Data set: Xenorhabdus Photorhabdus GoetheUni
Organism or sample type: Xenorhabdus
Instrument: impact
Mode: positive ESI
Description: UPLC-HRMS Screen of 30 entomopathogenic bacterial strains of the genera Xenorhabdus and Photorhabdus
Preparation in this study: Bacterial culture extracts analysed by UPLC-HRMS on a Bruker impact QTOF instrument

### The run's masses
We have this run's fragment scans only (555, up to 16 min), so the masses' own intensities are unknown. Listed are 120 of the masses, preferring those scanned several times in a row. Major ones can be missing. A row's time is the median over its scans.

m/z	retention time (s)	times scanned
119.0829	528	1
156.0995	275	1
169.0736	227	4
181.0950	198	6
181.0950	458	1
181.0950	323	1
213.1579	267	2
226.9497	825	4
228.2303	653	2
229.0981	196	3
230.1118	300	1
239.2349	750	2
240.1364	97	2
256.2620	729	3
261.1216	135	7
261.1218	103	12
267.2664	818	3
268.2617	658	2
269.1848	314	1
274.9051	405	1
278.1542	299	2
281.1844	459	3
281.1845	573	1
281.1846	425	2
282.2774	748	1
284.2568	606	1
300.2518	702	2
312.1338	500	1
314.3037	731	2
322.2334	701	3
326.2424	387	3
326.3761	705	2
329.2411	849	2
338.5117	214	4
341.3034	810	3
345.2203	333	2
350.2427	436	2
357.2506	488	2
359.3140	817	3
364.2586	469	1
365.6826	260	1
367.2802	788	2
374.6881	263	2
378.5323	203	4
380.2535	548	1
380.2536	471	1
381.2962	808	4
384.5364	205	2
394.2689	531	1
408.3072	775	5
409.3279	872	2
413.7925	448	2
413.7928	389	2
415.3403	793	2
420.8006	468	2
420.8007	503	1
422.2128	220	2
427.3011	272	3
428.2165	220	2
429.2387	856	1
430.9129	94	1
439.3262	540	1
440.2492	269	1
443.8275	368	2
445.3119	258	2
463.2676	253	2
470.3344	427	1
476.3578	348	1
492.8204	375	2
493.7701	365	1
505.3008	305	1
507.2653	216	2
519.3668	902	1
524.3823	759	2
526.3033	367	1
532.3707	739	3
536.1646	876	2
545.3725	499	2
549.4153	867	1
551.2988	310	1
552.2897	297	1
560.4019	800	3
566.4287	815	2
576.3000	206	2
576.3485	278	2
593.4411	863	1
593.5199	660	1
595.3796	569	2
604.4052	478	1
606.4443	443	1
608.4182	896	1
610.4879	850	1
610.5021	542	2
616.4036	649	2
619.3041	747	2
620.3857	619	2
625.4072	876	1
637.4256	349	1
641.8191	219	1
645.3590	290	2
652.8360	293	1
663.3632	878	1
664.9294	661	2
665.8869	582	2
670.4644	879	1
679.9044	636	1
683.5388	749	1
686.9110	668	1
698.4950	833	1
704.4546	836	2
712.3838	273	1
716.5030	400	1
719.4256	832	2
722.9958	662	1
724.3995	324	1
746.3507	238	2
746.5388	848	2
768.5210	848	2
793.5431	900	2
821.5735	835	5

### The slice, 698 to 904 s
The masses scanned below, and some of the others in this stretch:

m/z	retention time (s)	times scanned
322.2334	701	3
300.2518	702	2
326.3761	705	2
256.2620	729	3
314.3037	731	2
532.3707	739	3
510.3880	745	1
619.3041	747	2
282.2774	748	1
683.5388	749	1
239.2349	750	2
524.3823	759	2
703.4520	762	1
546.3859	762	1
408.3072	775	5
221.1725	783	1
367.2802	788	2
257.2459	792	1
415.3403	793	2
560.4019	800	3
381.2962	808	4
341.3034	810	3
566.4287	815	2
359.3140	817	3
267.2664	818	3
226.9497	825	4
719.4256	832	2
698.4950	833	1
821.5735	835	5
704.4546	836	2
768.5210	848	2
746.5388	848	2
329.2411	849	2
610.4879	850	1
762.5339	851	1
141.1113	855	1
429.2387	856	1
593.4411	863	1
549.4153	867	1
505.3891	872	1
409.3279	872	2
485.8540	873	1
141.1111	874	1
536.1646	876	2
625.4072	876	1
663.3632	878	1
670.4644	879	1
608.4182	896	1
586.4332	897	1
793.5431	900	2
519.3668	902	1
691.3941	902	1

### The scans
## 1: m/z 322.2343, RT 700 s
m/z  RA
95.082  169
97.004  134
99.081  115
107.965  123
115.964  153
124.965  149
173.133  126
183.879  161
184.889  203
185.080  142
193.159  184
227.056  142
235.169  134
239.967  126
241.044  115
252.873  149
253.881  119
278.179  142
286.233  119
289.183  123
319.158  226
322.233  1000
Ion formula C17H33NNaO3+; adduct and structure open. This ion alone may not settle the call. Some main peaks are unassigned, so the spectrum may be mixed.

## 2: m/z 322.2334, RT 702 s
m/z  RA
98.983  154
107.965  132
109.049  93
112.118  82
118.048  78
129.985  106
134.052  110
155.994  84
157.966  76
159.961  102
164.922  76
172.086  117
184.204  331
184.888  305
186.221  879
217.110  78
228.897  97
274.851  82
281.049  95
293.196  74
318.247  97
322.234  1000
C17H33NNaO3+; most likely C17H33NO3 as [M+Na]+. No structure assigned. This ion alone may not settle the call.
Fragment ions:
  118.048 C4H8NO3+
  184.204 C12H26N+ (loss of C5H7NaO3)
  186.221 C12H28N+ (loss of C5H5NaO3)
  322.234 C17H33NNaO3+ (precursor)

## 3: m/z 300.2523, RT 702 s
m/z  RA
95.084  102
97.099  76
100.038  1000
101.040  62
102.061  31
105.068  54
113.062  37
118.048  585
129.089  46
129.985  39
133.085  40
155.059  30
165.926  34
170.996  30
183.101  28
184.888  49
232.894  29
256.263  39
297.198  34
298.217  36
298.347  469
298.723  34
Comes out with scan 2, and the two masses fit one molecule, C17H33NO3, as [M+Na]+ there and [M+H]+ here. That would make the ion C17H34NO3+.
Ranked candidates for C17H33NO3 [M+H]+:
  tridecyl 2-acetamidoacetate, CCCCCCCCCCCCCOC(=O)CNC(C)=O (27%)
  other (73%)
Fragment ions:
  95.084 C7H11+
  97.099 C7H13+
  100.038 C4H6NO2+
  105.068 C8H9+
  118.048 C4H8NO3+ (loss of C13H26)
  129.089 C7H13O2+ (loss of C10H21NO)

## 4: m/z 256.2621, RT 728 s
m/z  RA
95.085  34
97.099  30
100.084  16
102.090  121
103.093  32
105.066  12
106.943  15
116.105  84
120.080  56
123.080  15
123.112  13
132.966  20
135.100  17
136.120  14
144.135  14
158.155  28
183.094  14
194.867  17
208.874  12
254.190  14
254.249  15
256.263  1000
Tentative composition C16H34NO+.

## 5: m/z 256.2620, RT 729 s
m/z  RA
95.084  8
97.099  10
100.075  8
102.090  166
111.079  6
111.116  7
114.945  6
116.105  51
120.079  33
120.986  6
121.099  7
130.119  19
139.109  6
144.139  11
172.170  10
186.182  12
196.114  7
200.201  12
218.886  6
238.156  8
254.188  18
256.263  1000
C16H34NO+; most likely C16H33NO as [M+H]+. No structure assigned. Class: Fatty Acyls.
Ranked candidates for C16H33NO [M+H]+:
  Palmitamide, CCCCCCCCCCCCCCCC(N)=O (10%)
  N,N-dimethyltetradecanamide, CCCCCCCCCCCCCC(=O)N(C)C (5%)
  N-methylpentadecanamide, CCCCCCCCCCCCCCC(=O)NC (4%)
  other (81%)
Fragment ions:
  95.084 C7H11+
  97.099 C7H13+ (loss of C9H21NO)
  100.075 C5H10NO+ (loss of C11H24)
  102.090 C5H12NO+ (loss of C11H22)
  111.116 C8H15+ (loss of C8H19NO)
  116.105 C6H14NO+ (loss of C10H20)
  121.099 C9H13+
  144.139 C8H18NO+ (loss of C8H16)
  172.170 C10H22NO+ (loss of C6H12)
  186.182 C11H24NO+ (loss of C5H10)
  200.201 C12H26NO+ (loss of C4H8)
  256.263 C16H34NO+ (precursor)

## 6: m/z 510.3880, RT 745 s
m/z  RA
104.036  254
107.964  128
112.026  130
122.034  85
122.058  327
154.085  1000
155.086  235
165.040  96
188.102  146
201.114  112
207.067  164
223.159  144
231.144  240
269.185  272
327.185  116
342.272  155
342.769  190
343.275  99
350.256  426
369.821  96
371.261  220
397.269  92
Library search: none. Ranked ion formulas (unconfirmed): C28H52N3O5+, score 0.11.

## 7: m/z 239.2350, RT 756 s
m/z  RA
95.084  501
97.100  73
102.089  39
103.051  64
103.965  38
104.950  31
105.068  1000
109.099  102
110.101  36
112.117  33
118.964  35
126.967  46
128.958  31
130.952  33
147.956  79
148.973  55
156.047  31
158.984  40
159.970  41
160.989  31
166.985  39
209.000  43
C16H31O+; most likely C16H30O as [M+H]+. No structure assigned. Some main peaks are unassigned, so the spectrum may be mixed.

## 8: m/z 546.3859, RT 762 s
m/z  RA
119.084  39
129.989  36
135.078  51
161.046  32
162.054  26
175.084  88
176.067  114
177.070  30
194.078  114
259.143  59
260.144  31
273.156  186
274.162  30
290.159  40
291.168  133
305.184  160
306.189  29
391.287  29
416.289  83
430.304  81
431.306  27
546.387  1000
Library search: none. Ranked ion formulas (unconfirmed): C29H57NO6P+, score 0.14.

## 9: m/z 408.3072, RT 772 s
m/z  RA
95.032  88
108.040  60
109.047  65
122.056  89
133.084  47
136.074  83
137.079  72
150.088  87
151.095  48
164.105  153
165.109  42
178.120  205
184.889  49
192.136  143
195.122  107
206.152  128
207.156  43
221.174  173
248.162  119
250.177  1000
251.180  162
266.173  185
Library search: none. Ranked ion formulas (unconfirmed): C24H42NO4+, score 0.63. Assuming C24H42NO4+: fragment formulas: 266.173 C15H24NO3+, 250.177 C15H24NO2+, 248.162 C15H22NO2+, 221.174 C11H25O4+, 206.152 C13H20NO+, 192.136 C12H18NO+, 178.120 C11H16NO+, 164.105 C10H14NO+, 151.095 C6H15O4+, 150.088 C9H12NO+, 137.079 C5H13O4+, 109.047 C3H9O4+, 95.032 C2H7O4+.

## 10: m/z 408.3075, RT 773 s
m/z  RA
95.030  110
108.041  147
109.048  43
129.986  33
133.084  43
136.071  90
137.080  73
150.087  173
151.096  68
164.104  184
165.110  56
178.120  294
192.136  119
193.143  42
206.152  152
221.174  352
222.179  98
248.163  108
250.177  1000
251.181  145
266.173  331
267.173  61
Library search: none. Ranked ion formulas (unconfirmed): C24H42NO4+, score 0.78. Assuming C24H42NO4+: assigned ions: 266.173 C15H24NO3+, 250.177 C15H24NO2+, 248.163 C15H22NO2+, 221.174 C11H25O4+, 206.152 C13H20NO+, 193.143 C9H21O4+, 192.136 C12H18NO+, 178.120 C11H16NO+, 164.104 C10H14NO+, 151.096 C6H15O4+, 137.080 C5H13O4+, 109.048 C3H9O4+.

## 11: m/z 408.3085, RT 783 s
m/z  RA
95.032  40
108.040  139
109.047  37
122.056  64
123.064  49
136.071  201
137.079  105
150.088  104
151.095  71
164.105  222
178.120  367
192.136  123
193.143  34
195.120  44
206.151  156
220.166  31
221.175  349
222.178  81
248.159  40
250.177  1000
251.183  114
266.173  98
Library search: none. Ranked ion formulas (unconfirmed): C24H42NO4+, score 0.87. The first would be C24H41NO4 as [M+H]+. Assuming C24H42NO4+: assigned product ions: 266.173 C15H24NO3+, 250.177 C15H24NO2+, 221.175 C11H25O4+, 206.151 C13H20NO+, 192.136 C12H18NO+, 178.120 C11H16NO+, 164.105 C10H14NO+, 151.095 C6H15O4+, 137.079 C5H13O4+, 123.064 C4H11O4+.

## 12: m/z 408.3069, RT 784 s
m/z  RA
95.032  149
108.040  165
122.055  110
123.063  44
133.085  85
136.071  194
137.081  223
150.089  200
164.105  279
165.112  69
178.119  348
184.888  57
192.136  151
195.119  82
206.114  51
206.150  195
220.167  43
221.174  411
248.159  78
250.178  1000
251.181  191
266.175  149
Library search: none. Ranked ion formulas (unconfirmed): C24H42NO4+, score 0.45.

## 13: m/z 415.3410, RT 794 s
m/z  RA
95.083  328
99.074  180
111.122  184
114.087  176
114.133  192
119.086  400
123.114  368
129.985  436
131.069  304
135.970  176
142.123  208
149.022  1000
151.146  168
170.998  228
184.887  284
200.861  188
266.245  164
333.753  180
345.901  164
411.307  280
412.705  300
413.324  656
Tentative composition C24H47O5+. This scan alone may not settle the call. Some main peaks are unassigned, so the spectrum may be mixed.

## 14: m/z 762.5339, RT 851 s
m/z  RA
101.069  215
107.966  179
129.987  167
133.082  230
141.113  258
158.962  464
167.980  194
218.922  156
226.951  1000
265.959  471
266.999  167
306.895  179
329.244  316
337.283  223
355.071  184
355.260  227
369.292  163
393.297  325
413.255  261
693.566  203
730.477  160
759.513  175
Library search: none. No confident formula. By mass alone: 101.069 C4H9N2O+.

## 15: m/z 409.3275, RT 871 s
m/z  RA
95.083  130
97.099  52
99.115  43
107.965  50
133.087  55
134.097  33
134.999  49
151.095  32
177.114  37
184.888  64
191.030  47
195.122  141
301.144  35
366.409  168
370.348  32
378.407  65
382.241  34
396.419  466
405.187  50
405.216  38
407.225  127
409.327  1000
Ion formula C23H46NaO4+; adduct and structure open. This ion alone may not settle the call.

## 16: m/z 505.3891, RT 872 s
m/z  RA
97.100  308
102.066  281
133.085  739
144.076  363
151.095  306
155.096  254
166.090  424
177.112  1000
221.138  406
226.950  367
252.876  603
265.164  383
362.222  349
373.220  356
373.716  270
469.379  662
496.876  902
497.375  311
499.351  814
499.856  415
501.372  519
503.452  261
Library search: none. No confident formula. By mass alone: 97.100 C7H13+.

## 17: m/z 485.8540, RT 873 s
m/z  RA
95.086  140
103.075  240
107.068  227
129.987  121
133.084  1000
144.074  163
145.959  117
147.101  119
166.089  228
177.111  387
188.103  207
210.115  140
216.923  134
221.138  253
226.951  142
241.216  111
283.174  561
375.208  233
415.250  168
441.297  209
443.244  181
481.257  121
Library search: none. No confident formula. By mass alone: 144.074 C5H10N3O2+, 107.068 C4H11O3+, 95.086 C7H11+.

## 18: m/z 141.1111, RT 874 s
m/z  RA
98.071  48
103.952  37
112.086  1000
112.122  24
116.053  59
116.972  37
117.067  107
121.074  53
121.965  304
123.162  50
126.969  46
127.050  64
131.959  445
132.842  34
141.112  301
C6H13N4+; most likely C6H12N4 as [M+H]+. No structure assigned.
Ranked candidates for C6H12N4 [M+H]+:
  Methenamine, C1N2CN3CN1CN(C2)C3 (43%)
  1,3,5-triazatricyclo[3.3.1.03,7]nonan-7-amine, NC12CN3CN(CN1C3)C2 (5%)
  1,3,5,7-tetrazatricyclo[5.1.1.13,5]decane, C1N2CN1CN1CN(C1)C2 (3%)
  other (49%)
Fragment ions:
  98.071 C4H8N3+ (loss of C2H5N)
  112.086 C5H10N3+ (loss of CH3N)
  141.112 C6H13N4+ (precursor)

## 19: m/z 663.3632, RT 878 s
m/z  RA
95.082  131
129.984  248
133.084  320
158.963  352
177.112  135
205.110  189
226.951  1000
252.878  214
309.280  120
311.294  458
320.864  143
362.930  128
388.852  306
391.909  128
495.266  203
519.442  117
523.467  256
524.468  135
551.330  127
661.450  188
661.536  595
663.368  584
Tentative composition C32H51N6O9+. This spectrum alone may not be enough to confirm it. Some main peaks are unassigned, so the spectrum may be mixed.

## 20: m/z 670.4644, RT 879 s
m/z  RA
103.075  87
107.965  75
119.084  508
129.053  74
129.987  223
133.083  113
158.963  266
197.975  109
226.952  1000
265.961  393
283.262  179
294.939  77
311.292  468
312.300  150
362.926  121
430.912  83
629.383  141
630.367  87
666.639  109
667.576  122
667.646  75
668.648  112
Tentative composition C40H64NO7+. This spectrum alone may not be enough to confirm it. Some main peaks are unassigned, so the spectrum may be mixed.

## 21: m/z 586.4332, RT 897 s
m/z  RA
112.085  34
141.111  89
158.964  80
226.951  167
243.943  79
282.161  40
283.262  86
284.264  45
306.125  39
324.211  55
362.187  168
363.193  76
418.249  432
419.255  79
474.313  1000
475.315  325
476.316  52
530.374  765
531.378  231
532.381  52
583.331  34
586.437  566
C36H61NO3P+; most likely C36H60NO3P as [M+H]+. No structure assigned. Class: Benzene and substituted derivatives.
Ranked candidates for C36H60NO3P [M+H]+:
  CCCCN(CCCC)P(=O)(Oc1ccc(C(C)(C)C)cc1C(C)(C)C)Oc1ccc(C(C)(C)C)cc1C(C)(C)C (in silico) (11%)
  CC(C)(C)c1cc(C(C)(C)C)c(OP(N)(=O)Oc2c(C(C)(C)C)cc(C(C)(C)C)cc2C(C)(C)C)c(C(C)(C)C)c1 (in silico) (3%)
  other (86%)
Fragment ions:
  362.187 C20H29NO3P+
  418.249 C24H37NO3P+ (loss of C12H24)
  474.313 C28H45NO3P+ (loss of C8H16)
  530.374 C32H53NO3P+ (loss of C4H8)
  586.437 C36H61NO3P+ (precursor)

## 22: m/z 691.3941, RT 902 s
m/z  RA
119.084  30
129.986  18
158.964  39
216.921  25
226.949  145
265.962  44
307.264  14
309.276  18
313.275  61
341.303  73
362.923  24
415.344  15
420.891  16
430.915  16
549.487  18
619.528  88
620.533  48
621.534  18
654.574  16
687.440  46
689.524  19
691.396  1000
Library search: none. No confident formula.

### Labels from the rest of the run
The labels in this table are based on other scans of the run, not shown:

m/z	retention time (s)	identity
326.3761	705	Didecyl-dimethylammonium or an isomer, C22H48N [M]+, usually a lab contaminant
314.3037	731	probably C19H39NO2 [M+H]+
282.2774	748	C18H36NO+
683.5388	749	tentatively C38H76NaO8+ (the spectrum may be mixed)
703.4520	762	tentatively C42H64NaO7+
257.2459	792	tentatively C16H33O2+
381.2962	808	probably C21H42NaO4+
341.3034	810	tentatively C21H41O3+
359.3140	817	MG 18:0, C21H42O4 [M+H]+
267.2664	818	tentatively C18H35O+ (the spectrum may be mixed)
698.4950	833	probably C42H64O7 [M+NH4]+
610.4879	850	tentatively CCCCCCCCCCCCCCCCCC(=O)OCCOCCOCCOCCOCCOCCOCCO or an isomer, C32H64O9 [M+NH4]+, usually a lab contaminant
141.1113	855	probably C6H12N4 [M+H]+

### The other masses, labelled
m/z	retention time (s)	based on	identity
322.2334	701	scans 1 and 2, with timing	probably [M+Na]+ of the molecule that gives 300.2518 (C17H33NO3)
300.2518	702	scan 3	probably C17H33NO3 [M+H]+
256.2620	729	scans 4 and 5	probably C16H33NO [M+H]+
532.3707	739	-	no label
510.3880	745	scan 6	no label
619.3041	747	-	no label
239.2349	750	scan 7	probably C16H30O [M+H]+ (the spectrum may be mixed)
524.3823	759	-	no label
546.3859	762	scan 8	no label
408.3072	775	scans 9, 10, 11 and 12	no label
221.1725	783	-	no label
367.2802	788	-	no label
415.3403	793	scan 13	tentatively C24H47O5+ (the spectrum may be mixed)
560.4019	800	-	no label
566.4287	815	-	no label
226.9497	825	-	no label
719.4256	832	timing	probably [M+K]+ of the molecule that gives 698.4950 (C42H64O7)
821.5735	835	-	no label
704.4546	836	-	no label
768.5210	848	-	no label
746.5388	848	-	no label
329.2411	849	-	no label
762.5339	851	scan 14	no label
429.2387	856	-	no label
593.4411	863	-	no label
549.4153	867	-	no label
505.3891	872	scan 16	no label
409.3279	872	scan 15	probably C23H46NaO4+
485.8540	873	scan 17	no label
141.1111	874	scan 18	probably C6H12N4 [M+H]+
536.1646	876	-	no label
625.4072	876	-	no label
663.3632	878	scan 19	tentatively C32H51N6O9+ (the spectrum may be mixed)
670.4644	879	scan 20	tentatively C40H64NO7+ (the spectrum may be mixed)
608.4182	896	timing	probably [M+Na]+ of the molecule that gives 586.4332 (C36H60NO3P)
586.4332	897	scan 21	probably C36H60NO3P [M+H]+
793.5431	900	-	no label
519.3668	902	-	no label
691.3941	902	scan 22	no label

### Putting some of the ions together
- At 702 s, 2 masses probably come from one molecule, C17H33NO3: 300.2518 [M+H]+ and 322.2334 [M+Na]+.
- At 833 s, 2 masses probably come from one molecule, C42H64O7: 698.4950 [M+NH4]+ and 719.4256 [M+K]+.
- At 897 s, 2 masses probably come from one molecule, C36H60NO3P: 586.4332 [M+H]+ and 608.4182 [M+Na]+.